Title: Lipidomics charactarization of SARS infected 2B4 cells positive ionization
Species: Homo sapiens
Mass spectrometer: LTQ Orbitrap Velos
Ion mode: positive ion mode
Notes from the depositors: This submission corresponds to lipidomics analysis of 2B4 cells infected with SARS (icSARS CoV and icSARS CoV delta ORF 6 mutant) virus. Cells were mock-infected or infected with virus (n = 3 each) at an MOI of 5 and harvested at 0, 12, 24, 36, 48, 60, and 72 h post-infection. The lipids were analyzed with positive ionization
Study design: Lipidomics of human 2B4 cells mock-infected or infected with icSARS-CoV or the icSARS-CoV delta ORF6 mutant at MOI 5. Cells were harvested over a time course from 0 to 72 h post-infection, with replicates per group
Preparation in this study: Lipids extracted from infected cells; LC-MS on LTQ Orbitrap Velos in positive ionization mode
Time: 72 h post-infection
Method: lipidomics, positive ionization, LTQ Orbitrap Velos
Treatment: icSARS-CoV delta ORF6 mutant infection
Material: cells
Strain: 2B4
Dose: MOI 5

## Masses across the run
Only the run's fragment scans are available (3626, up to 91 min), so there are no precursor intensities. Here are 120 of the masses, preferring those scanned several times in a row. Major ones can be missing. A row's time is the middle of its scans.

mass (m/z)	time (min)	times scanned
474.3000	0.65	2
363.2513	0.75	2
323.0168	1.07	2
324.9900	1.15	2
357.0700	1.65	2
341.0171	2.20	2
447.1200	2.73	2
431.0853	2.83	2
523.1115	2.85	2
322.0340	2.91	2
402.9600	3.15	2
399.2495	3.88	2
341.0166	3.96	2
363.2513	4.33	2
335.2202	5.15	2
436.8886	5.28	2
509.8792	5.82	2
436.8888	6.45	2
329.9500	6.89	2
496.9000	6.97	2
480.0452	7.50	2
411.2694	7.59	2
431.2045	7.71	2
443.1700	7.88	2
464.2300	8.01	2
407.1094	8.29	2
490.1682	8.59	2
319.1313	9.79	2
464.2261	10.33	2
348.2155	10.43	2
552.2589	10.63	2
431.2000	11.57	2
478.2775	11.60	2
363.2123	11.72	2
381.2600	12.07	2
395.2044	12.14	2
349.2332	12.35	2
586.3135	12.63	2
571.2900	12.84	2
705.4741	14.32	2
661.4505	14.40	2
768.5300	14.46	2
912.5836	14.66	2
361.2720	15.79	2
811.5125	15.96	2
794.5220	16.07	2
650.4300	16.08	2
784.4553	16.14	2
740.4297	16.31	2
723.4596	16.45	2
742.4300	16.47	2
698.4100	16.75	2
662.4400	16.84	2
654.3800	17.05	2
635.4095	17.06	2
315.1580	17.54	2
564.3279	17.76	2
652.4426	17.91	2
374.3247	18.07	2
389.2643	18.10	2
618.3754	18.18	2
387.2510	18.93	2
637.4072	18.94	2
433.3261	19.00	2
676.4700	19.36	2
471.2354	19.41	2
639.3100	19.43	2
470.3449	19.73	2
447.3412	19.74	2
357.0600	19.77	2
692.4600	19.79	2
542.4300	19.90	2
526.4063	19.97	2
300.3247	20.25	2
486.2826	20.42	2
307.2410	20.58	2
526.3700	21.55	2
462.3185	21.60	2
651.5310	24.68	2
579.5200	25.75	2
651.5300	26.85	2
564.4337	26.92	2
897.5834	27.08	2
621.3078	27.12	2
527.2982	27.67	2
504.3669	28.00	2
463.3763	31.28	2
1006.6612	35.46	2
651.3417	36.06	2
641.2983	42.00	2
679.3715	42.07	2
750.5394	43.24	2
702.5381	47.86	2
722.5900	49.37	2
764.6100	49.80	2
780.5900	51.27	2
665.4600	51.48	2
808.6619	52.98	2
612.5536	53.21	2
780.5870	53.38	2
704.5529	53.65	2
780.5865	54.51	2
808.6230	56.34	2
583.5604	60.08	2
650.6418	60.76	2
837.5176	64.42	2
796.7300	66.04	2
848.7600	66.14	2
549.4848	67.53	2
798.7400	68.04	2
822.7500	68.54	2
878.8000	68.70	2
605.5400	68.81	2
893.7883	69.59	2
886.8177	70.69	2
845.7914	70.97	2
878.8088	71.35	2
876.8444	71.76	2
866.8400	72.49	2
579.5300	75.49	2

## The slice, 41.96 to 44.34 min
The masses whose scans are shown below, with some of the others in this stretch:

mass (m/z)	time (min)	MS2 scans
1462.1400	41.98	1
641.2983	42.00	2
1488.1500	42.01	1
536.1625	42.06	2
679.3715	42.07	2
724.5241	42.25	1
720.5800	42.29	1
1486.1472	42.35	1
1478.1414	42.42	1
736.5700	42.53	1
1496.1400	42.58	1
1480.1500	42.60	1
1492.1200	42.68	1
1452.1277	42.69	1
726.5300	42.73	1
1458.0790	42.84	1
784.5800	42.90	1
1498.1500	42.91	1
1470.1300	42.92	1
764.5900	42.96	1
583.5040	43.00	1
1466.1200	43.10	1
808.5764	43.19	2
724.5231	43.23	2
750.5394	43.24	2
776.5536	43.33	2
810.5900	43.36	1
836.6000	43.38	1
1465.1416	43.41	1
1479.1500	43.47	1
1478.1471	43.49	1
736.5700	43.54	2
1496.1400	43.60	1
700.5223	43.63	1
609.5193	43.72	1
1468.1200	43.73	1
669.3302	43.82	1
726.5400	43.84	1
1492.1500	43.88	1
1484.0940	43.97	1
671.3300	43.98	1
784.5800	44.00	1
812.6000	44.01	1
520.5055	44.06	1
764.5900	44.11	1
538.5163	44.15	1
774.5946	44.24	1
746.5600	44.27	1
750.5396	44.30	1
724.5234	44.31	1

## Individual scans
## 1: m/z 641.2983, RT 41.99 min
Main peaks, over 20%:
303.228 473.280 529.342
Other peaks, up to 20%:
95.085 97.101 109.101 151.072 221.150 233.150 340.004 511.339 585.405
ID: Low-mass fragments fit 109.101 C8H13+, 95.085 C7H11+.

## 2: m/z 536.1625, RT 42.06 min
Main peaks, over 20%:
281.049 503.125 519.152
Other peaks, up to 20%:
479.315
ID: Reads as siloxane background ion. This scan alone may not settle the call. (p = 0.93)

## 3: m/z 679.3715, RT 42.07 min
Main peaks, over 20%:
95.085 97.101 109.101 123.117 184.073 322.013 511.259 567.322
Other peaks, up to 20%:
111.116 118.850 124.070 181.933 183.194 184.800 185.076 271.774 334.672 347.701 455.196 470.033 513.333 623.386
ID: Low-mass fragments fit 123.117 C9H15+, 111.116 C8H15+, 109.101 C8H13+, 97.101 C7H13+, 95.085 C7H11+.

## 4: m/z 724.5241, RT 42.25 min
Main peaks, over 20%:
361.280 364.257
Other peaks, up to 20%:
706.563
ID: Best ion formula, uncertain: C41H75NO7P+. Much of the strong signal is not assigned to this ion.

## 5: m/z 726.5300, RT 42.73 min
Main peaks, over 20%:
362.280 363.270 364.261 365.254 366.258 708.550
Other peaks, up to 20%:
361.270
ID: The ion is C41H75NO7P+. What was isolated is the M+2 isotope of that ion. (p = 0.96)

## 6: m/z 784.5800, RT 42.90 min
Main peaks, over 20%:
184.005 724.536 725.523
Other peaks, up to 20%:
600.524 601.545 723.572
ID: Best ion formula, uncertain: C44H83NO8P+. This scan alone may not settle the call. Much of the strong signal is not assigned to this ion.

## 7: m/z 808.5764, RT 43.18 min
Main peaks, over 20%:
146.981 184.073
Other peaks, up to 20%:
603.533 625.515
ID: Best ion formula, uncertain: C44H84NNaO8P+. This scan alone may not settle the call. (p = 0.63).
Assigned peaks:
603.533: C39H71O4+
146.981: C2H5NaO4P+

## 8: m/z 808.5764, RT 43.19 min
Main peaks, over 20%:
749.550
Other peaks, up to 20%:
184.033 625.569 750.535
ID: Best ion formula, uncertain: C44H84NNaO8P+. This scan alone may not settle the call.

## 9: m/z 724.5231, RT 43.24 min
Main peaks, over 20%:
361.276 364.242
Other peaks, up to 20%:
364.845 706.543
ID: Best ion formula, uncertain: C41H75NO7P+.

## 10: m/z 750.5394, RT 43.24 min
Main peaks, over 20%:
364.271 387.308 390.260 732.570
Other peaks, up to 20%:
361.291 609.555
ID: Best ion formula, uncertain: C43H77NO7P+. This scan alone may not settle the call.

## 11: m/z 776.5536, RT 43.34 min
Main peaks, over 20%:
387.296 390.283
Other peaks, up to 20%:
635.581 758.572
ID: The ion is C45H79NO7P+. This scan alone may not settle the call.

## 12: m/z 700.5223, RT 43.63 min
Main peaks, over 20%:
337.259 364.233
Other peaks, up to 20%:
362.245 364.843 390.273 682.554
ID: Best ion formula, uncertain: C39H75NO7P+. This scan alone may not settle the call.

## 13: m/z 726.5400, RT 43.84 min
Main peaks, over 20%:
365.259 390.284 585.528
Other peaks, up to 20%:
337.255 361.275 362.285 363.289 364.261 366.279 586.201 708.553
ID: Best ion formula, uncertain: C41H77NO7P+.

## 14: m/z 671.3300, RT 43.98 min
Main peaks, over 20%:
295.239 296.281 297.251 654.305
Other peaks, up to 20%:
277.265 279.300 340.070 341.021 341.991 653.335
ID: Precursor loses NH3 to 654.305. Formula candidates: C36H47F3N4O3P+ 0.10.

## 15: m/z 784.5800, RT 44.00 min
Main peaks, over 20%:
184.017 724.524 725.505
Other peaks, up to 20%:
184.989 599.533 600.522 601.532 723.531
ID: Tentatively the lipid PC 36:3 (C44H82NO8P, [M+H]+).

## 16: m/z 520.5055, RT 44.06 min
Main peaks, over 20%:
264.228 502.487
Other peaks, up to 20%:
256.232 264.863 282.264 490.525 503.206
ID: The ion is C34H66NO2+. This scan alone may not settle the call. Much of the strong signal is not assigned to this ion.

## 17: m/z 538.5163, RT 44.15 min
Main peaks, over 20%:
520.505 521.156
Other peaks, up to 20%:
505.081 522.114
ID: The ion is C34H68NO3+.

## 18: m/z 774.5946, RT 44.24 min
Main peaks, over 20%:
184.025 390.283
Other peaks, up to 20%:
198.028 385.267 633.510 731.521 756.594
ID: Best ion formula, uncertain: C43H85NO8P+. This scan alone may not settle the call.

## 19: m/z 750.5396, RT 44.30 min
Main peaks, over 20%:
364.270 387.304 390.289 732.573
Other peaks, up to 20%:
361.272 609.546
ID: Best ion formula, uncertain: C43H77NO7P+. This scan alone may not settle the call. (p = 0.77).
Assigned peaks:
387.304: C29H39+
361.272: C23H37O3+

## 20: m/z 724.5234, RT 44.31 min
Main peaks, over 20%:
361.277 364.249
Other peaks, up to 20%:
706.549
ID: The ion is C41H75NO7P+. This scan alone may not settle the call.

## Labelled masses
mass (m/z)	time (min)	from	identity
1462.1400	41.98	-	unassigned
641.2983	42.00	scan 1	unassigned
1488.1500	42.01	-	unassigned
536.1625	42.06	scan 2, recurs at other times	probably a siloxane background ion (perhaps background, or a peak's tail)
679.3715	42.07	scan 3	unassigned
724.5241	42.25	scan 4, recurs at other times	tentatively C41H75NO7P+ (the spectrum may be mixed) (perhaps background, or a peak's tail)
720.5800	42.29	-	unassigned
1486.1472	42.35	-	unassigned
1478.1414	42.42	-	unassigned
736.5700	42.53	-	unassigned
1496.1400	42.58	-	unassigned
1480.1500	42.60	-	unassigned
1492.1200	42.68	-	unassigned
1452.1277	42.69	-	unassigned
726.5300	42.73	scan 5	perhaps an isotope peak of C41H75NO7P+
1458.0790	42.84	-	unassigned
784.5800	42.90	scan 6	tentatively C44H83NO8P+ (the spectrum may be mixed)
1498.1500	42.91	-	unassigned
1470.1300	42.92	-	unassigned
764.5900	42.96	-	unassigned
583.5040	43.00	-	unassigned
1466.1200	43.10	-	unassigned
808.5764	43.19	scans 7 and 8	tentatively C44H84NNaO8P+
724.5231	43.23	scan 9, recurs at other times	tentatively C41H75NO7P+ (perhaps background, or a peak's tail)
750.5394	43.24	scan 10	tentatively C43H77NO7P+
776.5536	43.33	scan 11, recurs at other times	probably C45H79NO7P+ (perhaps background, or a peak's tail)
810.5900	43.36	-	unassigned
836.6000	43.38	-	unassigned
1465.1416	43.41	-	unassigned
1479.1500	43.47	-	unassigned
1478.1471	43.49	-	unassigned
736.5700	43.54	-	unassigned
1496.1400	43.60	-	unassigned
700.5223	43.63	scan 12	tentatively C39H75NO7P+
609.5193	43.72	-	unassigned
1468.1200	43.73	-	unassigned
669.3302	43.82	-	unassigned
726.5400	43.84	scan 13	tentatively C41H77NO7P+
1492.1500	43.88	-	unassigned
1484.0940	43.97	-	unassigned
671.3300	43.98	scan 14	unassigned
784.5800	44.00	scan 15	tentatively PC 36:3, C44H82NO8P [M+H]+
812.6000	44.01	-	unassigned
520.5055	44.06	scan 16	probably C34H66NO2+ (the spectrum may be mixed)
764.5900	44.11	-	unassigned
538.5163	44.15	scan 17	probably C34H68NO3+
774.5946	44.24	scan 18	tentatively C43H85NO8P+
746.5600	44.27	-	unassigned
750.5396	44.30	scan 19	tentatively C43H77NO7P+
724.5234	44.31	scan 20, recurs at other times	probably C41H75NO7P+ (perhaps background, or a peak's tail)